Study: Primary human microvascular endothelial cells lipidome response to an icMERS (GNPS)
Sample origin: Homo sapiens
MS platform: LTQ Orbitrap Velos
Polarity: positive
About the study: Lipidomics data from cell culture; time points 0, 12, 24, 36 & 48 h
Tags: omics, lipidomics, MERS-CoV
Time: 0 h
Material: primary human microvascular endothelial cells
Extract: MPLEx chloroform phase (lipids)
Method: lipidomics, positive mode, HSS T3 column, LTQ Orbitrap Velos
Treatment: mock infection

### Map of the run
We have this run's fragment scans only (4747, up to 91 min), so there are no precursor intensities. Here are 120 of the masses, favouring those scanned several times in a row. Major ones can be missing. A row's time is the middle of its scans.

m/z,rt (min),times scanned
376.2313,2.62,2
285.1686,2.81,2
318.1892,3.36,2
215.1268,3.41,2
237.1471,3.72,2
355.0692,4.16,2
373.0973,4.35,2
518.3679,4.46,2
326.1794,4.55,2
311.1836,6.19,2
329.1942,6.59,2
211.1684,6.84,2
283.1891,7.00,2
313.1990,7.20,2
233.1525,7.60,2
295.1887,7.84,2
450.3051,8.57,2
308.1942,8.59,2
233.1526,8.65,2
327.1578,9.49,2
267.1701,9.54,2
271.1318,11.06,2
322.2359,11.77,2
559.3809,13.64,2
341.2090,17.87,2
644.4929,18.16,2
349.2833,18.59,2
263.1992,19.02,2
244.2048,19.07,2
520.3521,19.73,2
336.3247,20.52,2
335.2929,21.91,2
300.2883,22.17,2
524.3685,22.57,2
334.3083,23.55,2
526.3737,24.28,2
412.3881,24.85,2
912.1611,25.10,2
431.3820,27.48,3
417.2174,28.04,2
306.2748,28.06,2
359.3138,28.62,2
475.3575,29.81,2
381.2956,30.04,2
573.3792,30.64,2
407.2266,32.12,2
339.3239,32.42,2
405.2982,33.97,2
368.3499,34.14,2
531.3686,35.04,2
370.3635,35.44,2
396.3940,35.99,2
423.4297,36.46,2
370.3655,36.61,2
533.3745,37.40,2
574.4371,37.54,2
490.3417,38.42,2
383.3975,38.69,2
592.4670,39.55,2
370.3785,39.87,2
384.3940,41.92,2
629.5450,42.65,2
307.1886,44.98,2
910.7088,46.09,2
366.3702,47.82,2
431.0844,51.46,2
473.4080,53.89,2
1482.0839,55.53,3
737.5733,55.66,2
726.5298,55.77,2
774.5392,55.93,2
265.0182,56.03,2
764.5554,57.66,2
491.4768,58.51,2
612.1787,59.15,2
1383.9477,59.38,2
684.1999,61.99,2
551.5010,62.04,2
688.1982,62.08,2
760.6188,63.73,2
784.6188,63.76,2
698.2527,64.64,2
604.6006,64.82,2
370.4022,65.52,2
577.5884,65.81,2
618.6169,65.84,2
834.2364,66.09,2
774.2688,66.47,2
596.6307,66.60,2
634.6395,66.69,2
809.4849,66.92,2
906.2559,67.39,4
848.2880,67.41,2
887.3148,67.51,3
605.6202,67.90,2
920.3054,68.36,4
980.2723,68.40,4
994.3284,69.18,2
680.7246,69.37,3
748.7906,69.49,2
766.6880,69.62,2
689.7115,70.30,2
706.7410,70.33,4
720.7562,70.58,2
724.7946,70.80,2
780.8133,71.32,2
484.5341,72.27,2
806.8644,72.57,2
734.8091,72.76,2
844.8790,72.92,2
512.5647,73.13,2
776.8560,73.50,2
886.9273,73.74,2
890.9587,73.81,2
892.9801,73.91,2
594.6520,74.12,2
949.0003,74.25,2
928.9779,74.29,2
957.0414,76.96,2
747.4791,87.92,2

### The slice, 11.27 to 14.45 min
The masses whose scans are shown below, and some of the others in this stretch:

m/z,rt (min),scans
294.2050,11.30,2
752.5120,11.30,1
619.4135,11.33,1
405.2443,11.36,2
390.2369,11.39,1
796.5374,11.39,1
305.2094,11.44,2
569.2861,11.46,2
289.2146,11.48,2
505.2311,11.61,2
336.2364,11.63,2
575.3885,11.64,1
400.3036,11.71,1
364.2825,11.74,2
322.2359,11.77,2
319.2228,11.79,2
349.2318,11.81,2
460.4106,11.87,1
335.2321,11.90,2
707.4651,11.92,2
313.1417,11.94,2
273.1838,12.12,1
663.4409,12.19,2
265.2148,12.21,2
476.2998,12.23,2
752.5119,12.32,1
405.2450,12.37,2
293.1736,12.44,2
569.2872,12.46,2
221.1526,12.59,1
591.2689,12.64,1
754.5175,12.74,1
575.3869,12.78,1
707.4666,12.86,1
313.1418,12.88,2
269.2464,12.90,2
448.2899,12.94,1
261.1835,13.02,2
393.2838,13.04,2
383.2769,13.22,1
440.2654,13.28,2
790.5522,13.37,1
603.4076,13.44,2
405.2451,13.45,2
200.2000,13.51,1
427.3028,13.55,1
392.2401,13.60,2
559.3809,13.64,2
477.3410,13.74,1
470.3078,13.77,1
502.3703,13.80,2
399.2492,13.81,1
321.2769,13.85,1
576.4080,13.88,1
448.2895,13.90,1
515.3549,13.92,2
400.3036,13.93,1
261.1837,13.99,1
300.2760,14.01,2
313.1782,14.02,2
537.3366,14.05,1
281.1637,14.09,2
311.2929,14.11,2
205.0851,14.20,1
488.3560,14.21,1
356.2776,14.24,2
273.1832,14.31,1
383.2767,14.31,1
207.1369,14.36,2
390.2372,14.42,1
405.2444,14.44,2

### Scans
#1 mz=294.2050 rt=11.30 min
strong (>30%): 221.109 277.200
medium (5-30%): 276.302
Ion formula probably C17H28NO3+. Much of the strong signal is not assigned to this ion.

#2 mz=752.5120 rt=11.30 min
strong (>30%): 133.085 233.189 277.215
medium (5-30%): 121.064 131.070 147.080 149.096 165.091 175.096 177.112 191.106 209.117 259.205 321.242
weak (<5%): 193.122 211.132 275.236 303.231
Tentatively CC(C)(C)CC(C)(C)c1ccc(OCCOCCOCCOCCOCCOCCOCCOCCOCCOCCOCCOCCO)cc1 or a related isomer (C38H70O13, [M+NH4]+).
Chance of each structure for C38H70O13 [M+NH4]+:
  CC(C)(C)CC(C)(C)c1ccc(OCCOCCOCCOCCOCCOCCOCCOCCOCCOCCOCCOCCO)cc1: 0.25
  CCCCCCCCc1ccc(OCCOCCOCCOCCOCCOCCOCCOCCOCCOCCOCCOCCO)cc1: 0.17
  not listed: 0.58
Peak assignments:
  m/z 121.064 C8H9O+
  m/z 131.070 C6H11O3+
  m/z 133.085 C6H13O3+
  m/z 147.080 C10H11O+
  m/z 149.096 C10H13O+
  m/z 165.091 C10H13O2+
  m/z 175.096 C8H15O4+
  m/z 177.112 C8H17O4+
  m/z 191.106 C12H15O2+
  m/z 193.122 C12H17O2+
  m/z 209.117 C12H17O3+
  m/z 211.132 C12H19O3+
  m/z 233.189 C16H25O+
  m/z 259.205 C18H27O+
  m/z 277.215 C18H29O2+
  m/z 321.242 C20H33O3+

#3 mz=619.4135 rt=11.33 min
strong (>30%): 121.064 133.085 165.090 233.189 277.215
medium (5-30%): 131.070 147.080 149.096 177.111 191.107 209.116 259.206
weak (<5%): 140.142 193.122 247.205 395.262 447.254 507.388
Small ions: 149.096 C10H13O+, 133.085 C6H13O3+, 121.064 C8H9O+. Tentative formulas, best first: C31H59N2O10+ 0.47.

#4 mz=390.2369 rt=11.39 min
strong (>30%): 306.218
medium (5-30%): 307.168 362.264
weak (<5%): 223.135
Tentative formulas, best first: C21H32N3O4+ 0.27.

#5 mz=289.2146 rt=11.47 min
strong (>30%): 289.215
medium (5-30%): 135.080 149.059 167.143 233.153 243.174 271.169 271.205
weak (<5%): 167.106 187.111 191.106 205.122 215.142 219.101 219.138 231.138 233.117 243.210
Composition C19H29O2+; not identified further.
Peak assignments:
  m/z 135.080 C9H11O+
  m/z 149.059 C9H9O2+
  m/z 167.106 C10H15O2+
  m/z 167.143 C11H19O+
  m/z 187.111 C13H15O+
  m/z 191.106 C12H15O2+ (C7H14 lost)
  m/z 205.122 C13H17O2+ (C6H12 lost)
  m/z 215.142 C15H19O+ (C4H10O lost)
  m/z 219.138 C14H19O2+ (C5H10 lost)
  m/z 231.138 C15H19O2+ (C4H10 lost)
  m/z 233.153 C15H21O2+ (C4H8 lost)
  m/z 243.174 C17H23O+ (C2H6O lost)
  m/z 243.210 C18H27+ (CH2O2 lost)
  m/z 271.205 C19H27O+ (H2O lost)
  m/z 289.215 C19H29O2+ (precursor)

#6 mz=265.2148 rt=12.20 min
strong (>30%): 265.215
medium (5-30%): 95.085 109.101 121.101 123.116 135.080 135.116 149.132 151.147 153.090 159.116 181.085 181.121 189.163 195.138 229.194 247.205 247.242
Composition C17H29O2+; not identified further.
Peak assignments:
  m/z 95.085 C7H11+
  m/z 109.101 C8H13+
  m/z 121.101 C9H13+
  m/z 123.116 C9H15+
  m/z 135.080 C9H11O+
  m/z 135.116 C10H15+
  m/z 149.132 C11H17+
  m/z 151.147 C11H19+
  m/z 153.090 C9H13O2+
  m/z 181.121 C11H17O2+ (C6H12 lost)
  m/z 189.163 C14H21+ (C3H8O2 lost)
  m/z 195.138 C12H19O2+ (C5H10 lost)
  m/z 229.194 C17H25+ (2 H2O lost)
  m/z 247.205 C17H27O+ (H2O lost)
  m/z 265.215 C17H29O2+ (precursor)

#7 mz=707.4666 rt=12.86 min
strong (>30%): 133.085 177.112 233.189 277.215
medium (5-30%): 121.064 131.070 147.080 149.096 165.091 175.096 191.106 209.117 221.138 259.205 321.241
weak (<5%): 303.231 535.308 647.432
Small ions: 149.096 C10H13O+, 133.085 C6H13O3+, 131.070 C6H11O3+, 121.064 C8H9O+. Tentative formulas, best first: C35H67N2O12+ 0.11.

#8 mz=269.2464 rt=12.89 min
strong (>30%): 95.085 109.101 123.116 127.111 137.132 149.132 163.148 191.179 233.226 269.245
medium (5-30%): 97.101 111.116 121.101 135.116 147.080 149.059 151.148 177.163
Composition C17H33O2+; not identified further.
Peak assignments:
  m/z 95.085 C7H11+
  m/z 97.101 C7H13+
  m/z 109.101 C8H13+
  m/z 111.116 C8H15+
  m/z 121.101 C9H13+
  m/z 123.116 C9H15+
  m/z 127.111 C8H15O+
  m/z 135.116 C10H15+
  m/z 137.132 C10H17+
  m/z 151.148 C11H19+
  m/z 191.179 C14H23+
  m/z 233.226 C17H29+ (2 H2O lost)
  m/z 269.245 C17H33O2+ (precursor)

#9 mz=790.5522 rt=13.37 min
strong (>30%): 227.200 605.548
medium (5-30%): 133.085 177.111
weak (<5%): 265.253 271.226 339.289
Fragments are those of a phosphatidylserine. Mass fits PS 36:1, C42H80NO10P, as [M+H]+. Sum composition; the individual chains are not resolved.
Peak assignments:
  m/z 227.200 C14H27O2+
  m/z 605.548 C39H73O4+

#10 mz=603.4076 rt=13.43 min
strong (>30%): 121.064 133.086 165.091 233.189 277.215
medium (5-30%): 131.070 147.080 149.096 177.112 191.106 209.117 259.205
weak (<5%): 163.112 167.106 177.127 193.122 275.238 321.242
Level 3: related to the [M+H]+ ion of Nonoxynol-9, CCCCCCCCCc1ccc(OCCOCCOCCOCCOCCOCCOCCOCCOCCO)cc1, with -CH2 (-14.0157 Da). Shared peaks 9, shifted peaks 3. Formula C32H58O10, [M+H]+. Most simply one CH2 fewer (demethylated form or lower homolog), position undetermined. The formula is firmer than the structure.
Peak assignments:
  m/z 121.064 C8H9O+
  m/z 133.086 C6H13O3+
  m/z 147.080 C10H11O+
  m/z 165.091 C10H13O2+
  m/z 177.112 C8H17O4+
  m/z 209.117 C12H17O3+
  m/z 233.189 C16H25O+
  m/z 277.215 C18H29O2+
  m/z 321.242 C20H33O3+

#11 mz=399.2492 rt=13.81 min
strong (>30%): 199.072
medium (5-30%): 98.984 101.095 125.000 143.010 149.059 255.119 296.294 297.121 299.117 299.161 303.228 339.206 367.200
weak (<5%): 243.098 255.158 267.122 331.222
[M+H]+ of C18H39O7P, probably Tri(butoxyethyl)phosphate, CCCCOCCOP(=O)(OCCOCCCC)OCCOCCCC.
Chance of each structure for C18H39O7P [M+H]+:
  Tri(butoxyethyl)phosphate, CCCCOCCOP(=O)(OCCOCCCC)OCCOCCCC: 0.86
  not listed: 0.14
Peak assignments:
  m/z 98.984 H4O4P+
  m/z 101.095 C6H13O+ from *CCOCCCC
  m/z 125.000 C2H6O4P+
  m/z 143.010 C2H8O5P+
  m/z 149.059 C9H9O2+
  m/z 199.072 C6H16O5P+
  m/z 243.098 C8H20O6P+
  m/z 299.161 C12H28O6P+ from *OP(=O)(OCCOCCCC)OCCOCCCC

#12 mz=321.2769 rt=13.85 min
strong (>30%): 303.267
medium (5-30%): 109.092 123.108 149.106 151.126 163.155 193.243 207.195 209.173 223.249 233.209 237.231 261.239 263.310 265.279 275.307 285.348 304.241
Composition C21H37O2+; not identified further.
Peak assignments:
  m/z 303.267 C21H35O+ (H2O lost)

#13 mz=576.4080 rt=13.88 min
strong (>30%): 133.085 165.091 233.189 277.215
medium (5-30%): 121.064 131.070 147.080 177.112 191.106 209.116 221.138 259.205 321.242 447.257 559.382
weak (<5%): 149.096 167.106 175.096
Tentatively Anapoe-X-114, CC(C)(C)CC(C)(C)c1ccc(OCCOCCOCCOCCOCCOCCOCCOCCO)cc1 (C30H54O9, [M+NH4]+).
Chance of each structure for C30H54O9 [M+NH4]+:
  Anapoe-X-114, CC(C)(C)CC(C)(C)c1ccc(OCCOCCOCCOCCOCCOCCOCCOCCO)cc1: 0.61
  not listed: 0.39
Peak assignments:
  m/z 121.064 C8H9O+
  m/z 131.070 C6H11O3+
  m/z 133.085 C6H13O3+
  m/z 147.080 C10H11O+
  m/z 149.096 C10H13O+
  m/z 165.091 C10H13O2+
  m/z 177.112 C8H17O4+
  m/z 191.106 C12H15O2+
  m/z 209.116 C12H17O3+
  m/z 221.138 C10H21O5+
  m/z 233.189 C16H25O+
  m/z 259.205 C18H27O+
  m/z 277.215 C18H29O2+
  m/z 447.257 C22H39O9+
  m/z 559.382 C30H55O9+ (NH3 lost)

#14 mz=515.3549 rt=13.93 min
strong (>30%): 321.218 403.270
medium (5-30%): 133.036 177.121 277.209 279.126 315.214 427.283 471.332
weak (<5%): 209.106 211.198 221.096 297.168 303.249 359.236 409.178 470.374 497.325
Composition C28H51O8+; not identified further. This scan alone may not settle the call.

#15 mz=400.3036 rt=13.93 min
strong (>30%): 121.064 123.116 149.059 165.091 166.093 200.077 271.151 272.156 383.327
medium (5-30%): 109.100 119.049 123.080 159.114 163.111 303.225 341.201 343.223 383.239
Ion formula probably C22H42NO5+. This scan alone may not settle the call.

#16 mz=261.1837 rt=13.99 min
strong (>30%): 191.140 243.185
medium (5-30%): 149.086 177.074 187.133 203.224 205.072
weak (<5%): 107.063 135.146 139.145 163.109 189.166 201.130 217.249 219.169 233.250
Composition C17H25O2+; not identified further. This scan alone may not settle the call. Much of the strong signal is not assigned to this ion.

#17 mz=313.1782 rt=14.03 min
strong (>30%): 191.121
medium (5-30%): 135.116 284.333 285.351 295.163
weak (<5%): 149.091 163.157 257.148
Composition C20H25O3+; not identified further. This scan alone may not settle the call. Much of the strong signal is not assigned to this ion.

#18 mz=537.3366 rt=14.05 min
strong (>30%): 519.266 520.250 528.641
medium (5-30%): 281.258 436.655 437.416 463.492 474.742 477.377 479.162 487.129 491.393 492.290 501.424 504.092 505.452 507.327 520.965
Ion formula probably C28H50NaO8+. This ion alone may not settle the call.

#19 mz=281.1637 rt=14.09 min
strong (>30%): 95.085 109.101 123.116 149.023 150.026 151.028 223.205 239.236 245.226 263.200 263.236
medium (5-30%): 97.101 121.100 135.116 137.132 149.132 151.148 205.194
Small ions: 151.148 C11H19+, 149.132 C11H17+, 137.132 C10H17+, 135.116 C10H15+, 123.116 C9H15+, 121.100 C9H13+, 109.101 C8H13+, 97.101 C7H13+, 95.085 C7H11+.

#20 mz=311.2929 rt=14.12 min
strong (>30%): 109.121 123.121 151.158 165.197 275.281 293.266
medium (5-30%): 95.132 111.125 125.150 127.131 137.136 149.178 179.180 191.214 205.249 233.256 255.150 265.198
Ion formula probably C20H39O2+. Much of the strong signal is not assigned to this ion.

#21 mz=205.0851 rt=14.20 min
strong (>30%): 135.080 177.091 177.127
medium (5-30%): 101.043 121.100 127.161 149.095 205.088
Ion formula probably C12H13O3+.
Peak assignments:
  m/z 121.100 C9H13+ (C3O3 lost)
  m/z 135.080 C9H11O+ (C3H2O2 lost)
  m/z 149.095 C10H13O+ (C2O2 lost)
  m/z 177.091 C11H13O2+ (CO lost)

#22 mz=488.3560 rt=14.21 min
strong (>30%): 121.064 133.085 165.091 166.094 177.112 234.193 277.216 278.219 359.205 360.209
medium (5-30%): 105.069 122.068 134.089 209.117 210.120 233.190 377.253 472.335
Tentatively CC(C)(C)CC(C)(C)c1ccc(OCCOCCOCCOCCOCCOCCO)cc1 (C26H46O7, [M+NH4]+).
Chance of each structure for C26H46O7 [M+NH4]+:
  CC(C)(C)CC(C)(C)c1ccc(OCCOCCOCCOCCOCCOCCO)cc1: 0.64
  not listed: 0.36
Peak assignments:
  m/z 105.069 C8H9+
  m/z 121.064 C8H9O+
  m/z 165.091 C10H13O2+
  m/z 209.117 C12H17O3+
  m/z 233.190 C16H25O+
  m/z 359.205 C18H31O7+
  m/z 377.253 C19H37O7+

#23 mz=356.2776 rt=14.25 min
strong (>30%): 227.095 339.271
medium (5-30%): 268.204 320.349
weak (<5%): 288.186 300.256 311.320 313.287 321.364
Ion formula probably C20H38NO4+. Much of the strong signal is not assigned to this ion.

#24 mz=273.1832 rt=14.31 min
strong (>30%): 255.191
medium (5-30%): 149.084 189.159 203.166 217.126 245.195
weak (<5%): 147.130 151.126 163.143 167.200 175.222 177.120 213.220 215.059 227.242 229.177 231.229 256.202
Composition C18H25O2+; not identified further. This scan alone may not settle the call. Much of the strong signal is not assigned to this ion.

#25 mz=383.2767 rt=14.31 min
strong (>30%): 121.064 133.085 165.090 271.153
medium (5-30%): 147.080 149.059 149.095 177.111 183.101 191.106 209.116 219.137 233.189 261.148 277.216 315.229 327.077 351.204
[M+H]+ of C22H38O5, probably Triton X-45(n=4), CC(C)(C)CC(C)(C)c1ccc(OCCOCCOCCOCCO)cc1. Class: Benzene and substituted derivatives.
Chance of each structure for C22H38O5 [M+H]+:
  Triton X-45(n=4), CC(C)(C)CC(C)(C)c1ccc(OCCOCCOCCOCCO)cc1: 0.75
  not listed: 0.25
Peak assignments:
  m/z 121.064 C8H9O+
  m/z 147.080 C10H11O+
  m/z 149.059 C9H9O2+
  m/z 149.095 C10H13O+
  m/z 165.090 C10H13O2+
  m/z 183.101 C10H15O3+
  m/z 191.106 C12H15O2+
  m/z 209.116 C12H17O3+
  m/z 233.189 C16H25O+ from *CCOc1ccc(C(C)(C)CC(C)(C)C)cc1
  m/z 271.153 C14H23O5+ from *c1ccc(OCCOCCOCCOCCO)cc1
  m/z 277.216 C18H29O2+ from *CCOCCOc1ccc(C(C)(C)CC(C)(C)C)cc1

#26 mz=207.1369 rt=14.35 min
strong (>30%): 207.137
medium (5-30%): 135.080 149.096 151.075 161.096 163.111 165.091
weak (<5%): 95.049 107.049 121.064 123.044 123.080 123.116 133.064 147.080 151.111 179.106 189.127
C13H19O2+; most likely C13H18O2 as [M+H]+. No structure assigned.
Peak assignments:
  m/z 95.049 C6H7O+
  m/z 107.049 C7H7O+
  m/z 121.064 C8H9O+ (C5H10O lost)
  m/z 123.044 C7H7O2+ (C6H12 lost)
  m/z 123.080 C8H11O+ (C5H8O lost)
  m/z 123.116 C9H15+ (C4H4O2 lost)
  m/z 133.064 C9H9O+ (C4H10O lost)
  m/z 135.080 C9H11O+ (C4H8O lost)
  m/z 147.080 C10H11O+ (C3H8O lost)
  m/z 149.096 C10H13O+ (C3H6O lost)
  m/z 151.075 C9H11O2+ (C4H8 lost)
  m/z 151.111 C10H15O+ (C3H4O lost)
  m/z 161.096 C11H13O+ (C2H6O lost)
  m/z 163.111 C11H15O+ (C2H4O lost)
  m/z 165.091 C10H13O2+ (C3H6 lost)
  m/z 179.106 C11H15O2+ (C2H4 lost)
  m/z 189.127 C13H17O+ (H2O lost)
  m/z 207.137 C13H19O2+ (precursor)

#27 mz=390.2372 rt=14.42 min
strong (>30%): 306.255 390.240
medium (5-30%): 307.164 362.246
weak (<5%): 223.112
Composition C21H32N3O4+; not identified further. This scan alone may not settle the call.

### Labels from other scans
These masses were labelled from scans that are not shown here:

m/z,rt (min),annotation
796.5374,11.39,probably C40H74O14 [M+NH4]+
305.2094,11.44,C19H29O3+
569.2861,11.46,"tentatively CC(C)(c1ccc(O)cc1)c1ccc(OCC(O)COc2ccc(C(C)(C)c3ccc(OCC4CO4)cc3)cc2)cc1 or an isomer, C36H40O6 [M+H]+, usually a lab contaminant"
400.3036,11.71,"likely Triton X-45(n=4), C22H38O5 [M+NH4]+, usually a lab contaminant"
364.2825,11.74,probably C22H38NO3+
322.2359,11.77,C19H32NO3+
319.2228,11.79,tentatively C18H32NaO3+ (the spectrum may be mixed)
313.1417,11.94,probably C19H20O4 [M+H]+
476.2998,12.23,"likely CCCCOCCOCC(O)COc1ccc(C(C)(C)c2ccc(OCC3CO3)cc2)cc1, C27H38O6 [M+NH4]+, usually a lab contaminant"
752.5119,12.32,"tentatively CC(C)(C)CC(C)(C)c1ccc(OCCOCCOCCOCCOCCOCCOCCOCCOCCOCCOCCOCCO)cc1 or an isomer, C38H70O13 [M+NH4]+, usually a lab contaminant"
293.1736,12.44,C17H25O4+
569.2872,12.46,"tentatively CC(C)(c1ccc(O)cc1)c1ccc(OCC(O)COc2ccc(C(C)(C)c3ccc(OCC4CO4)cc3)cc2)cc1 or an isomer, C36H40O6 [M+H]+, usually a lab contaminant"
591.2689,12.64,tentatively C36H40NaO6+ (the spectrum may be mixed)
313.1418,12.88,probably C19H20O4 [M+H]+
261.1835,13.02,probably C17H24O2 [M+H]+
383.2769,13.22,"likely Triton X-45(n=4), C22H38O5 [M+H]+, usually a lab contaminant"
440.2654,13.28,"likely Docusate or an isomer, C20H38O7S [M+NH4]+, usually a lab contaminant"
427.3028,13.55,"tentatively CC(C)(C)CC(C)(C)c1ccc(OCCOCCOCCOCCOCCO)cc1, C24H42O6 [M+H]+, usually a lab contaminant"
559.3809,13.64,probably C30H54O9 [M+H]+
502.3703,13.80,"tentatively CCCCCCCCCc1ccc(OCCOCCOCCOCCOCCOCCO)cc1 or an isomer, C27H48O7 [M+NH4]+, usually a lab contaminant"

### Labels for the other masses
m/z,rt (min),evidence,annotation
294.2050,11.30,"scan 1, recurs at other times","tentatively C17H28NO3+ (the spectrum may be mixed) (perhaps background, or a peak's tail)"
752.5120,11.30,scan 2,"tentatively CC(C)(C)CC(C)(C)c1ccc(OCCOCCOCCOCCOCCOCCOCCOCCOCCOCCOCCOCCO)cc1 or an isomer, C38H70O13 [M+NH4]+, usually a lab contaminant"
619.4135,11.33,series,"probably a PEG-type polymer or detergent, one of a series 44.026 Da apart in neutral mass"
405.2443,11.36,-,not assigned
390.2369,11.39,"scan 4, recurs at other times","not assigned (perhaps background, or a peak's tail)"
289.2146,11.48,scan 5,C19H29O2+
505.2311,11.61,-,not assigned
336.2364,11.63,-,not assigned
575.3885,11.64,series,"probably a PEG-type polymer or detergent, one of a series 44.026 Da apart in neutral mass"
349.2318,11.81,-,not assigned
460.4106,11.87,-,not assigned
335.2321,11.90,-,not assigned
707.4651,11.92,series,"probably a PEG-type polymer or detergent, one of a series 44.026 Da apart in neutral mass"
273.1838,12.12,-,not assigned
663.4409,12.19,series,"probably a PEG-type polymer or detergent, one of a series 44.026 Da apart in neutral mass"
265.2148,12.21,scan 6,C17H29O2+
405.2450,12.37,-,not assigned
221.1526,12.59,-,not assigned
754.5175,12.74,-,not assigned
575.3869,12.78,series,"probably a PEG-type polymer or detergent, one of a series 44.026 Da apart in neutral mass"
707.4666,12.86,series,"probably a PEG-type polymer or detergent, one of a series 44.026 Da apart in neutral mass"
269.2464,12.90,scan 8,C17H33O2+
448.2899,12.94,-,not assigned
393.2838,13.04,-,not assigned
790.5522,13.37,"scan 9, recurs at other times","PS 36:1, C42H80NO10P [M+H]+ (perhaps background, or a peak's tail)"
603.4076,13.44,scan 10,probably C32H58O10 [M+H]+
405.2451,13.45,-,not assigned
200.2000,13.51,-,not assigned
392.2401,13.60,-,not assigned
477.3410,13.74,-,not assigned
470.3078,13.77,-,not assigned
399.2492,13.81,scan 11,"likely Tri(butoxyethyl)phosphate, C18H39O7P [M+H]+, usually a lab contaminant"
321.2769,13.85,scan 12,C21H37O2+
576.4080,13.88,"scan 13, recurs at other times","tentatively Anapoe-X-114, C30H54O9 [M+NH4]+, usually a lab contaminant (perhaps background, or a peak's tail)"
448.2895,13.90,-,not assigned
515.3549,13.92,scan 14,probably C28H51O8+
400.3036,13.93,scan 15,tentatively C22H42NO5+
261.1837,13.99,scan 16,probably C17H25O2+ (the spectrum may be mixed)
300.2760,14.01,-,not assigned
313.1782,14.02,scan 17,probably C20H25O3+ (the spectrum may be mixed)
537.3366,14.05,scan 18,tentatively C28H50NaO8+
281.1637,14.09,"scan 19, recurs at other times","not assigned (perhaps background, or a peak's tail)"
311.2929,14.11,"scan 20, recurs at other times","tentatively C20H39O2+ (the spectrum may be mixed) (perhaps background, or a peak's tail)"
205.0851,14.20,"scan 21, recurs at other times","tentatively C12H13O3+ (perhaps background, or a peak's tail)"
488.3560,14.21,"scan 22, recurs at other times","tentatively CC(C)(C)CC(C)(C)c1ccc(OCCOCCOCCOCCOCCOCCO)cc1, C26H46O7 [M+NH4]+, usually a lab contaminant (perhaps background, or a peak's tail)"
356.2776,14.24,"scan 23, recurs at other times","tentatively C20H38NO4+ (the spectrum may be mixed) (perhaps background, or a peak's tail)"
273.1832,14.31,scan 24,probably C18H25O2+ (the spectrum may be mixed)
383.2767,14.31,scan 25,"likely Triton X-45(n=4), C22H38O5 [M+H]+, usually a lab contaminant"
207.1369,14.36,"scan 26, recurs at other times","probably C13H18O2 [M+H]+ (perhaps background, or a peak's tail)"
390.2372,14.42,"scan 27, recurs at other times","probably C21H32N3O4+ (perhaps background, or a peak's tail)"
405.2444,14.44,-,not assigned